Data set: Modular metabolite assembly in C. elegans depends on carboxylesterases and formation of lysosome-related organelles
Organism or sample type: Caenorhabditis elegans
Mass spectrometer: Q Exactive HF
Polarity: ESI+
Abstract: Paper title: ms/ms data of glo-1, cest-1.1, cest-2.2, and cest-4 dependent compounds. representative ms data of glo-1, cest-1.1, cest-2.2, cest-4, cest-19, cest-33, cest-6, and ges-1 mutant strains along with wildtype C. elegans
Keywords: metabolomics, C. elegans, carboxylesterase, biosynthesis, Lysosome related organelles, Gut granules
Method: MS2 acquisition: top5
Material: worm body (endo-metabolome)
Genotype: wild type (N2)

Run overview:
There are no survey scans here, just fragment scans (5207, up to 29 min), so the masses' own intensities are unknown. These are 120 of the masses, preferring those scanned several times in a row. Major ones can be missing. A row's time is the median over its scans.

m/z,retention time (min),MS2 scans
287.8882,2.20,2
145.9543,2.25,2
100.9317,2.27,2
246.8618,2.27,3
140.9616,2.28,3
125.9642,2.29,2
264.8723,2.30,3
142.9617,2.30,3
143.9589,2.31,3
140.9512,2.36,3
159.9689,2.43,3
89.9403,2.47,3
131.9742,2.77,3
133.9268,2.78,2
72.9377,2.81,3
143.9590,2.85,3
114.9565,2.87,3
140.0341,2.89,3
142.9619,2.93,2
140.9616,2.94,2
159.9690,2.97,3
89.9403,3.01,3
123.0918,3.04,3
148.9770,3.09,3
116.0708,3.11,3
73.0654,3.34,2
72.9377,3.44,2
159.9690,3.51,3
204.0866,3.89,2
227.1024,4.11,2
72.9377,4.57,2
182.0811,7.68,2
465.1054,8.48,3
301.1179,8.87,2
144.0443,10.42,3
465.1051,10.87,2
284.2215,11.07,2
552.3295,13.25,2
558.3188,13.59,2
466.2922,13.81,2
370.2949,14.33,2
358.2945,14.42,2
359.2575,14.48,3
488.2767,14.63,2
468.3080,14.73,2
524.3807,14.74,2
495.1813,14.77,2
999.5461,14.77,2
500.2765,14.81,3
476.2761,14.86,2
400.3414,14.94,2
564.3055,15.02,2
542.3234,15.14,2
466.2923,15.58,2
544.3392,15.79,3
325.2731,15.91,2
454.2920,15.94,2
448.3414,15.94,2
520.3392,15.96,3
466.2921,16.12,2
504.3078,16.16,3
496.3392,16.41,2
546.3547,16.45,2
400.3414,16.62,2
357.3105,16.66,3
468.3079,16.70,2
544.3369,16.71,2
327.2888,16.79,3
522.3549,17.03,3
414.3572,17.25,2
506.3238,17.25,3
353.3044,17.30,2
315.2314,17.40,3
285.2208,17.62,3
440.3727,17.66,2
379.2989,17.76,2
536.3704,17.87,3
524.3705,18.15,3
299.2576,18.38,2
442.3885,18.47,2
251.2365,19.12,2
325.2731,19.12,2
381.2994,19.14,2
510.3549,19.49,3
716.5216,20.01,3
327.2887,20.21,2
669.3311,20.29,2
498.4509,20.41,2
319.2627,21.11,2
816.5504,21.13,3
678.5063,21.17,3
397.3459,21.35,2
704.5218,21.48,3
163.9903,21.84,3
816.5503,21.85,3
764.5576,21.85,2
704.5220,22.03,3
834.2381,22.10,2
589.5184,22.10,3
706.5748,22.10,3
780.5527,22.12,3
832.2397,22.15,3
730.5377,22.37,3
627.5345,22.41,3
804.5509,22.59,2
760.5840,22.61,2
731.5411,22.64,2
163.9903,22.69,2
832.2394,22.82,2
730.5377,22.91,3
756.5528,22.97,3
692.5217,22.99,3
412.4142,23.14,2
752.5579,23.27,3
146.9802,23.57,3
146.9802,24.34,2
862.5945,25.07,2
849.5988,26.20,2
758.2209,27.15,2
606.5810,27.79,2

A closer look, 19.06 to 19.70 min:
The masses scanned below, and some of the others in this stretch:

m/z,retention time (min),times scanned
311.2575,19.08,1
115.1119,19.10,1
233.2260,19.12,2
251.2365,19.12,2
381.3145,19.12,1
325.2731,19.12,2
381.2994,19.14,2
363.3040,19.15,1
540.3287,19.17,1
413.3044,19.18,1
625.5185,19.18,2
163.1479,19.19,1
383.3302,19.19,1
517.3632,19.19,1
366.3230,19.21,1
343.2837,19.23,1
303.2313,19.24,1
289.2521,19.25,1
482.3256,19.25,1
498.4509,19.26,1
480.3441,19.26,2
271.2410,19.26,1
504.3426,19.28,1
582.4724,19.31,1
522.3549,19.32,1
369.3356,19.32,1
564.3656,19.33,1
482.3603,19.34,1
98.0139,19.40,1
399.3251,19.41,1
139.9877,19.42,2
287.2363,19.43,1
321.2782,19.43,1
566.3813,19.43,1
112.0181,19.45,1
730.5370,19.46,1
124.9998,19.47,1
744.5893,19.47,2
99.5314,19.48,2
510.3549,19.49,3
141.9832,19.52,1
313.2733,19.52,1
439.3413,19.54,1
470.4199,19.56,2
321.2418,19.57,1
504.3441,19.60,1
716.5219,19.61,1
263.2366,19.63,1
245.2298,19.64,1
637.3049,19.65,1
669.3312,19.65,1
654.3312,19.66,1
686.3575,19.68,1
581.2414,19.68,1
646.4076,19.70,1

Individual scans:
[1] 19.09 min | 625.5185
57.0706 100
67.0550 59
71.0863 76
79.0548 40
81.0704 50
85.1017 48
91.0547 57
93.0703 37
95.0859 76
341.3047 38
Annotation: Ion C41H69O4+, likely [M+H-H2O]+ of C41H70O5; structure open. Class: Glycerolipids.
Peak assignments: 95.0859: C7H11+; 93.0703: C7H9+; 91.0547: C7H7+; 85.1017: C6H13+; 81.0704: C6H9+; 79.0548: C6H7+; 71.0863: C5H11+; 67.0550: C5H7+; 57.0706: C4H9+

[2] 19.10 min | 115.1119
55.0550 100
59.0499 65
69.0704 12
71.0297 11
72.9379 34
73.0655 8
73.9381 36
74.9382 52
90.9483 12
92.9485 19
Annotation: Ion C7H15O+, likely [M+H]+ of C7H14O; structure open.
Structure candidates for C7H14O [M+H]+, most likely first: 5-Methyl-2-hexanone, CC(=O)CCC(C)C 0.20; Heptanal, CCCCCCC=O 0.09; 4-methyl-2-hexanone, CCC(C)CC(C)=O 0.06; 3-Heptanone, CCCCC(=O)CC 0.05; 5-Methylhexan-3-one, CCC(=O)CC(C)C 0.03; none of these 0.57
Peak assignments: 73.0655: C4H9O+; 69.0704: C5H9+; 59.0499: C3H7O+; 55.0550: C4H7+

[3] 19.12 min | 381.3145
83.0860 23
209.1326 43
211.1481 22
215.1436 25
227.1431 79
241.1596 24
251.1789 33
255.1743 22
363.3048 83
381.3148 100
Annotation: The ion is C27H41O+. Class: Steroids and steroid derivatives.
Peak assignments: 381.3148: precursor; 363.3048: C27H39+; 255.1743: C18H23O+; 241.1596: C17H21O+; 227.1431: C16H19O+; 215.1436: C15H19O+; 211.1481: C16H19+; 209.1326: C16H17+; 83.0860: C6H11+

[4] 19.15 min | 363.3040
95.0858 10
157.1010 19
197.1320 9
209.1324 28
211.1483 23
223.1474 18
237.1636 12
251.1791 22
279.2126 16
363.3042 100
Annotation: Low-mass fragments fit 95.0858 C7H11+.

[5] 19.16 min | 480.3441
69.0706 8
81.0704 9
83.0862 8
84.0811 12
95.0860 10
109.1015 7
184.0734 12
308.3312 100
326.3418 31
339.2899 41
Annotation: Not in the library, but it fragments like LPE O-18:2 offset by +16.0313 = +CH4. Likely C24H50NO6P, observed as [M+H]+. The scaffold is a hypothesis.
Peak assignments: 326.3418: C21H44NO+; 308.3312: C21H42N+; 109.1015: C8H13+; 95.0860: C7H11+; 84.0811: C5H10N+; 83.0862: C6H11+; 81.0704: C6H9+

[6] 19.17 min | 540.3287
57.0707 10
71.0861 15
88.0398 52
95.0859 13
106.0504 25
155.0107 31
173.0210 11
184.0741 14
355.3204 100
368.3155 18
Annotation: The ion is C25H51NO9P+. Class: Glycerophospholipids.
Peak assignments: 184.0741: C5H15NO4P+; 173.0210: C3H10O6P+; 155.0107: C3H8O5P+; 106.0504: C3H8NO3+; 95.0859: C7H11+; 88.0398: C3H6NO2+; 71.0861: C5H11+; 57.0707: C4H9+

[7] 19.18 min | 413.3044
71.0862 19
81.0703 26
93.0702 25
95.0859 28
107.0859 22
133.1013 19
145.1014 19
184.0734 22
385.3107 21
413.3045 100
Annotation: Precursor ion composition C27H41O3+; no structure assigned.
Peak assignments: 413.3045: precursor; 385.3107: C26H41O2+; 145.1014: C11H13+; 133.1013: C10H13+; 107.0859: C8H11+; 95.0859: C7H11+; 93.0702: C7H9+; 81.0703: C6H9+; 71.0862: C5H11+

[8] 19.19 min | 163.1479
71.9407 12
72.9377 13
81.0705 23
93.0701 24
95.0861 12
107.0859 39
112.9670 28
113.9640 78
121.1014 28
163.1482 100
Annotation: The ion is C12H19+.

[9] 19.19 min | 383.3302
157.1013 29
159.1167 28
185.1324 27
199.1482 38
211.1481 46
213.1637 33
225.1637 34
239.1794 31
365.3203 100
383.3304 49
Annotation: The ion is C27H43O+. Class: Steroids and steroid derivatives.
Structure candidates, most likely first: CC(C)CCCC(C)C1CC=C2C3=C(CCC21C)C1(C)CCC(O)CC1=CC3 as [M+H]+ 0.08; CC(C)CCCC(C)C1CCC2C3C(O)C=C4CC(O)CCC4(C)C3CC(O)C12C as [M+H-2H2O]+ 0.06; none of these 0.86
Peak assignments: 383.3304: precursor; 365.3203: C27H41+; 239.1794: C18H23+; 225.1637: C17H21+; 213.1637: C16H21+; 211.1481: C16H19+; 199.1482: C15H19+; 185.1324: C14H17+; 159.1167: C12H15+; 157.1013: C12H13+

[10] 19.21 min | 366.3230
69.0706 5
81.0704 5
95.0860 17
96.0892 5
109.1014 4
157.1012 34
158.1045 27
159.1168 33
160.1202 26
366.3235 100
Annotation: Low-mass fragments fit 159.1168 C12H15+, 157.1012 C12H13+, 109.1014 C8H13+, 95.0860 C7H11+, 81.0704 C6H9+, 69.0706 C5H9+.

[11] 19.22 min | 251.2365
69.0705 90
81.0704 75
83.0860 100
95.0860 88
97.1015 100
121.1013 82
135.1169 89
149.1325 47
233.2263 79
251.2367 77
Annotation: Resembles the [M+H-H2O]+ spectrum of FA 18:1 (m/z 265.2526); the precursor differs by -CH2. That gives C17H31O+.
Peak assignments: 251.2367: precursor; 233.2263: C17H29+; 149.1325: C11H17+; 135.1169: C10H15+; 121.1013: C9H13+; 97.1015: C7H13+; 95.0860: C7H11+; 83.0860: C6H11+; 81.0704: C6H9+; 69.0705: C5H9+

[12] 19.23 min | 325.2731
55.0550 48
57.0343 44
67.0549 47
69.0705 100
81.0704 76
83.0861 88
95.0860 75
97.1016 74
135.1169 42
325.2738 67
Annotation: The ion is C20H37O3+. Class: Glycerolipids.
Peak assignments: 325.2738: precursor; 135.1169: C10H15+; 97.1016: C7H13+; 95.0860: C7H11+; 83.0861: C6H11+; 81.0704: C6H9+; 69.0705: C5H9+; 67.0549: C5H7+; 57.0343: C3H5O+; 55.0550: C4H7+

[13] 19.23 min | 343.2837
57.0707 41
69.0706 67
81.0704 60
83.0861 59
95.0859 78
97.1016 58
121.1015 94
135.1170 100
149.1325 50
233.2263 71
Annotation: Lipid MG 17:1 (C20H38O4, [M+H]+); chains and positions are not fixed.
Peak assignments: 233.2263: C17H29+; 149.1325: C11H17+; 135.1170: C10H15+; 121.1015: C9H13+; 97.1016: C7H13+; 95.0859: C7H11+; 83.0861: C6H11+; 81.0704: C6H9+; 69.0706: C5H9+; 57.0707: C4H9+

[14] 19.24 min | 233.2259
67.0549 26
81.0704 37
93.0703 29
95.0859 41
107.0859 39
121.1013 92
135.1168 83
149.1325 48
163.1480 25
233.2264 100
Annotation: The ion is C17H29+.
Peak assignments: 233.2264: precursor; 163.1480: C12H19+; 149.1325: C11H17+; 135.1168: C10H15+; 121.1013: C9H13+; 107.0859: C8H11+; 95.0859: C7H11+; 93.0703: C7H9+; 81.0704: C6H9+; 67.0549: C5H7+

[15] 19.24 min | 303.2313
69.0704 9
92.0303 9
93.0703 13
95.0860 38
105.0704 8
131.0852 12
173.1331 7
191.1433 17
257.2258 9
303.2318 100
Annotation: The ion is C20H31O2+.
Peak assignments: 303.2318: precursor; 191.1433: C13H19O+; 173.1331: C13H17+; 131.0852: C10H11+; 105.0704: C8H9+; 95.0860: C7H11+; 93.0703: C7H9+; 69.0704: C5H9+

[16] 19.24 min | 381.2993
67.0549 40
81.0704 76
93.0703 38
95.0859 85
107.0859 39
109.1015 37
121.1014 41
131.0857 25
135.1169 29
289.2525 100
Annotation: The ion is C23H41O4+. Class: Glycerolipids.
Peak assignments: 135.1169: C10H15+; 131.0857: C10H11+; 121.1014: C9H13+; 109.1015: C8H13+; 107.0859: C8H11+; 95.0859: C7H11+; 93.0703: C7H9+; 81.0704: C6H9+; 67.0549: C5H7+

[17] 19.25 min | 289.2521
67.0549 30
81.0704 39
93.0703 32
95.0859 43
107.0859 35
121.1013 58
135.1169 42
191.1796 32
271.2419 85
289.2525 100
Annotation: The ion is C20H33O+. Class: Fatty Acyls.
Peak assignments: 289.2525: precursor; 191.1796: C14H23+; 135.1169: C10H15+; 121.1013: C9H13+; 107.0859: C8H11+; 95.0859: C7H11+; 93.0703: C7H9+; 81.0704: C6H9+; 67.0549: C5H7+

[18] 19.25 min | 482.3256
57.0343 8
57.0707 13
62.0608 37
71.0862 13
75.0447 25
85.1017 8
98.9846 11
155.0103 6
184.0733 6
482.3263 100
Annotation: Candidate ion formulas, none certain: C30H44NO4+, score 0.57. The first would be C30H43NO4 as [M+H]+. If C30H44NO4+: fragment formulas: 85.1017 C6H13+, 75.0447 C3H7O2+, 71.0862 C5H11+, 62.0608 C2H8NO+, 57.0707 C4H9+, 57.0343 C3H5O+.

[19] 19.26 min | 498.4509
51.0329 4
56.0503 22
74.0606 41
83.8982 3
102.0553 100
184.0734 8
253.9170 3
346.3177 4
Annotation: The ion is C30H60NO4+. Class: Carboxylic acids and derivatives.
Peak assignments: 102.0553: C4H8NO2+; 74.0606: C3H8NO+; 56.0503: C3H6N+

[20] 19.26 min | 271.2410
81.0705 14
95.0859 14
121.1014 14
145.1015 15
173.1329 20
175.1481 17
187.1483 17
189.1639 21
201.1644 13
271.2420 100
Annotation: The ion is C20H31+.
Peak assignments: 271.2420: precursor; 201.1644: C15H21+; 189.1639: C14H21+; 187.1483: C14H19+; 175.1481: C13H19+; 173.1329: C13H17+; 145.1015: C11H13+; 121.1014: C9H13+; 95.0859: C7H11+; 81.0705: C6H9+

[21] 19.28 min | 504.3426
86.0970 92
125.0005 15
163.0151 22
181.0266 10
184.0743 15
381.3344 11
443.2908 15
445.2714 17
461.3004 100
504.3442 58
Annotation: A weak lead: LPE O-19:0, C24H52NO6P, [M+Na]+. Another ion of the same compound would help confirm this.
Peak assignments: 504.3442: precursor; 461.3004: C22H47NaO6P+; 445.2714: C21H43NaO6P+; 443.2908: C22H45NaO5P+; 381.3344: C22H46NaO3+; 86.0970: C5H12N+

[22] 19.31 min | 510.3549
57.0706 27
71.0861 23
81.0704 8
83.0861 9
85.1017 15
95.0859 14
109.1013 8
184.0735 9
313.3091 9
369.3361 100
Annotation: The ion is C25H53NO7P+.

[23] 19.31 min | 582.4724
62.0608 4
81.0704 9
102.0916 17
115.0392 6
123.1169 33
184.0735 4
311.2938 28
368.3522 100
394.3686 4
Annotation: The ion is C34H64NO6+.

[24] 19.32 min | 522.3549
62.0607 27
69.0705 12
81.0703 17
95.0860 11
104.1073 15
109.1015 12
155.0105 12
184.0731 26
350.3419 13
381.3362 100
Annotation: The ion is C26H53NO7P+. Class: Glycerophospholipids.
Peak assignments: 350.3419: C23H44NO+; 184.0731: C5H15NO4P+; 155.0105: C3H8O5P+; 109.1015: C8H13+; 104.1073: C5H14NO+; 95.0860: C7H11+; 81.0703: C6H9+; 69.0705: C5H9+; 62.0607: C2H8NO+

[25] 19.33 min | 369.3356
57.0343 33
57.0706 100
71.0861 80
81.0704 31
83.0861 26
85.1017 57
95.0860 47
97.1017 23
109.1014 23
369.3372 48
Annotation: Likely the lipid MG 20:0 (C23H46O4, [M+H-H2O]+).
Peak assignments: 369.3372: precursor; 109.1014: C8H13+; 97.1017: C7H13+; 95.0860: C7H11+; 85.1017: C6H13+; 83.0861: C6H11+; 81.0704: C6H9+; 71.0861: C5H11+; 57.0706: C4H9+; 57.0343: C3H5O+

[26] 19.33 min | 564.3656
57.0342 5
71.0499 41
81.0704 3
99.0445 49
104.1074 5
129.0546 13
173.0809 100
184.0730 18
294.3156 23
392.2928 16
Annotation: Ion formula probably C28H55NO8P+.
Peak assignments: 392.2928: C20H43NO4P+; 294.3156: C20H40N+; 184.0730: C5H15NO4P+; 173.0809: C8H13O4+; 129.0546: C6H9O3+; 104.1074: C5H14NO+; 99.0445: C5H7O2+; 71.0499: C4H7O+; 57.0342: C3H5O+

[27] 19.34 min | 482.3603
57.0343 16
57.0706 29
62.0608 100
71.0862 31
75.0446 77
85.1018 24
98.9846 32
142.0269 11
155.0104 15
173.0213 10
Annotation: Elutes with scan 21, and together they fit one molecule, C24H52NO6P, as [M+Na]+ there and [M+H]+ here. Likely the lipid LPE O-19:0 (C24H52NO6P, [M+H]+).
Peak assignments: 173.0213: C3H10O6P+; 155.0104: C3H8O5P+; 142.0269: C2H9NO4P+; 98.9846: H4O4P+; 85.1018: C6H13+; 75.0446: C3H7O2+; 71.0862: C5H11+; 62.0608: C2H8NO+; 57.0706: C4H9+; 57.0343: C3H5O+

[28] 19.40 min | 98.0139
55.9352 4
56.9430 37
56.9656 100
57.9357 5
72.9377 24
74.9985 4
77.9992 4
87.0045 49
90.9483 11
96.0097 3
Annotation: Likely inorganic or metal-containing ion.

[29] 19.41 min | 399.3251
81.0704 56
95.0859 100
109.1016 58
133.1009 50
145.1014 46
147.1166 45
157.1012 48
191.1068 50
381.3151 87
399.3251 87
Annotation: The ion is C27H43O2+. Class: Steroids and steroid derivatives.
Structure candidates, most likely first: CC(C)CCCC(C)C1CCC2C3C(O)C(=O)C4(O)CC(O)CCC4(C)C3CCC12C as [M+H-2H2O]+ (in silico) 0.08; CC(C)CCCC(C)C1CCC2C3CC(=O)C4(O)CC(O)C(O)CC4(C)C3CCC12C as [M+H-2H2O]+ 0.05; 1alpha,25-Dihydroxy-previtamin D3, CC1=C(C=CC2=CCCC3(C)C2CCC3C(C)CCCC(C)(C)O)CC(O)CC1O as [M+H-H2O]+ 0.03; none of these 0.84
Peak assignments: 399.3251: precursor; 191.1068: C12H15O2+; 157.1012: C12H13+; 147.1166: C11H15+; 145.1014: C11H13+; 133.1009: C10H13+; 109.1016: C8H13+; 95.0859: C7H11+; 81.0704: C6H9+

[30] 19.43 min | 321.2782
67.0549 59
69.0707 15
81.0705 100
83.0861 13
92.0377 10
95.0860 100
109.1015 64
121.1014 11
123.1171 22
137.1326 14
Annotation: A weak lead: FA 20:2;O methyl ester, C21H38O3, [M+H-H2O]+.
Peak assignments: 137.1326: C10H17+; 123.1171: C9H15+; 121.1014: C9H13+; 109.1015: C8H13+; 95.0860: C7H11+; 83.0861: C6H11+; 81.0705: C6H9+; 69.0707: C5H9+; 67.0549: C5H7+

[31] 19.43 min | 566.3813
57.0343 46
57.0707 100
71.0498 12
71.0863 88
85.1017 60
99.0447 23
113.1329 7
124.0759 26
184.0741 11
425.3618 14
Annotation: Ion formula probably C28H57NO8P+.
Peak assignments: 184.0741: C5H15NO4P+; 124.0759: C7H10NO+; 113.1329: C8H17+; 99.0447: C5H7O2+; 85.1017: C6H13+; 71.0863: C5H11+; 71.0498: C4H7O+; 57.0707: C4H9+; 57.0343: C3H5O+

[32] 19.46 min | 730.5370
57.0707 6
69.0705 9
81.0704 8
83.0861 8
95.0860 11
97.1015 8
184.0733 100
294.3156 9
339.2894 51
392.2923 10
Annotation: PC 32:2, C40H76NO8P, [M+H]+; phosphatidylcholine by its class-specific fragments.
Peak assignments: 392.2923: C24H40O4+•; 339.2894: C21H39O3+; 294.3156: C20H40N+; 184.0733: C5H15NO4P+; 97.1015: C7H13+; 95.0860: C7H11+; 83.0861: C6H11+; 81.0704: C6H9+; 69.0705: C5H9+; 57.0707: C4H9+

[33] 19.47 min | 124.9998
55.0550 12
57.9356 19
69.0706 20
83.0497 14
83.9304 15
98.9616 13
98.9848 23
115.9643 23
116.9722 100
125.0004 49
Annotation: The ion is C2H6O4P+. May be an in-source fragment. Some main peaks are unassigned, so the spectrum may be mixed.

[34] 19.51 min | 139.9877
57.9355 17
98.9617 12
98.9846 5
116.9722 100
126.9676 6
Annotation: Likely inorganic or metal-containing ion.

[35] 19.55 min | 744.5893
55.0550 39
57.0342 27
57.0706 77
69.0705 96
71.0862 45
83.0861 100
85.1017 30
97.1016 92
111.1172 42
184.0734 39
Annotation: The ion is C42H83NO7P+. Class: Glycerophospholipids.
Peak assignments: 184.0734: C5H15NO4P+; 111.1172: C8H15+; 97.1016: C7H13+; 85.1017: C6H13+; 83.0861: C6H11+; 71.0862: C5H11+; 69.0705: C5H9+; 57.0706: C4H9+; 57.0342: C3H5O+; 55.0550: C4H7+

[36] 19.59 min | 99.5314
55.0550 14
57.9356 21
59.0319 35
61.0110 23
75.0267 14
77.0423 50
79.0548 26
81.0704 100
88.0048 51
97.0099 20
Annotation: No annotation.

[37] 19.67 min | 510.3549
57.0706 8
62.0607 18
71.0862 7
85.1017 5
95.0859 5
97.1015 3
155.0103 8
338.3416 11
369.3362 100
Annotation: LPE 20:0, C25H52NO7P, [M+H]+; lysophosphatidylethanolamine by its class-specific fragments. Branching and the place of the chain on the backbone are not determined.
Peak assignments: 155.0103: C3H8O5P+; 95.0859: C7H11+; 85.1017: C6H13+; 71.0862: C5H11+; 62.0607: C2H8NO+; 57.0706: C4H9+

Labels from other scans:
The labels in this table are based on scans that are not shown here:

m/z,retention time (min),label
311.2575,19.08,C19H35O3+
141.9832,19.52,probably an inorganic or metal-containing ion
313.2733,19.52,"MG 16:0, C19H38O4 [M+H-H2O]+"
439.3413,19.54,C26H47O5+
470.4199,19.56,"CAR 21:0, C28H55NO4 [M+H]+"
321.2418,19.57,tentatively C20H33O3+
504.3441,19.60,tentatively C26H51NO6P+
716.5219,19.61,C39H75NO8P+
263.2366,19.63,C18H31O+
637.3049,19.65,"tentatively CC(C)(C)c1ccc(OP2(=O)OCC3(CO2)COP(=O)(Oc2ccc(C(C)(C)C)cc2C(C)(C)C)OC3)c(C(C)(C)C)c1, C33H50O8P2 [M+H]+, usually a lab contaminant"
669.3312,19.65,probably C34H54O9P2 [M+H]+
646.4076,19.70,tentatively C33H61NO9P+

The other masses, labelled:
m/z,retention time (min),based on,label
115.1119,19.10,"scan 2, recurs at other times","probably C7H14O [M+H]+ (perhaps background, or a peak's tail)"
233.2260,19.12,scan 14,C17H29+
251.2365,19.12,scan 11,C17H31O+
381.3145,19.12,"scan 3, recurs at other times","C27H41O+ (perhaps background, or a peak's tail)"
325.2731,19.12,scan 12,C20H37O3+
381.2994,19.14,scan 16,C23H41O4+
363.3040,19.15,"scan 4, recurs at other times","unassigned (perhaps background, or a peak's tail)"
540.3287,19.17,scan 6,C25H51NO9P+
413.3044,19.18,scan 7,C27H41O3+
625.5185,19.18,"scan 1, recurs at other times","probably C41H70O5 [M+H-H2O]+ (perhaps background, or a peak's tail)"
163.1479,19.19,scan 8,probably C12H19+
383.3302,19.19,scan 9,C27H43O+
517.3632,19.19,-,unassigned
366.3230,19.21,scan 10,unassigned
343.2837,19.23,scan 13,"MG 17:1, C20H38O4 [M+H]+"
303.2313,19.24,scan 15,C20H31O2+
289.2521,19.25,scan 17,C20H33O+
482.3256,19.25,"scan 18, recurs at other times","unassigned (perhaps background, or a peak's tail)"
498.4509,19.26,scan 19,C30H60NO4+
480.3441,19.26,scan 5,probably C24H50NO6P [M+H]+
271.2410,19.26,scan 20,C20H31+
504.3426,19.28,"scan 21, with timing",probably [M+Na]+ of the molecule that gives 482.3603 (likely LPE O-19:0)
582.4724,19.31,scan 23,probably C34H64NO6+
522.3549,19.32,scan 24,C26H53NO7P+
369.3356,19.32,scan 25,"likely MG 20:0, C23H46O4 [M+H-H2O]+"
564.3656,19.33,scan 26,tentatively C28H55NO8P+
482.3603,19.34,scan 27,"likely LPE O-19:0, C24H52NO6P [M+H]+"
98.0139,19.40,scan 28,probably an inorganic or metal-containing ion
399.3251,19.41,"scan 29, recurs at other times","C27H43O2+ (perhaps background, or a peak's tail)"
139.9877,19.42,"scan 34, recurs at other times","probably an inorganic or metal-containing ion (perhaps background, or a peak's tail)"
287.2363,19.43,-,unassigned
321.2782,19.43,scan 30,"tentatively FA 20:2;O methyl ester, C21H38O3 [M+H-H2O]+"
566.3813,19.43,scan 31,tentatively C28H57NO8P+
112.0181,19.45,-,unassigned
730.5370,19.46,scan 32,"PC 32:2, C40H76NO8P [M+H]+"
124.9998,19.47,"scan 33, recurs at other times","probably C2H6O4P+ (the spectrum may be mixed) (perhaps background, or a peak's tail)"
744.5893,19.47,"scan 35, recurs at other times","C42H83NO7P+ (perhaps background, or a peak's tail)"
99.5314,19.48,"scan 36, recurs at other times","unassigned (perhaps background, or a peak's tail)"
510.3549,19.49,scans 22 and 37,"LPE 20:0, C25H52NO7P [M+H]+"
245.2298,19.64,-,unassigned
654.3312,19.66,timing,"probably [M+NH4]+ of the molecule that gives 637.3049 (C33H50O8P2), usually a lab contaminant"
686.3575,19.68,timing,probably [M+NH4]+ of the molecule that gives 669.3312 (C34H54O9P2)
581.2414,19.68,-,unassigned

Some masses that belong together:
- At 19.34 min, 2 masses probably come from one molecule, likely LPE O-19:0 (C24H52NO6P): 482.3603 [M+H]+ and 504.3426 [M+Na]+.
- At 19.65 min, 2 masses probably come from one molecule, tentatively CC(C)(C)c1ccc(OP2(=O)OCC3(CO2)COP(=O)(Oc2ccc(C(C)(C)C)cc2C(C)(C)C)OC3)c(C(C)(C)C)c1 (C33H50O8P2), usually a lab contaminant: 637.3049 [M+H]+ and 654.3312 [M+NH4]+.
- At 19.65 min, 2 masses probably come from one molecule, C34H54O9P2: 669.3312 [M+H]+ and 686.3575 [M+NH4]+.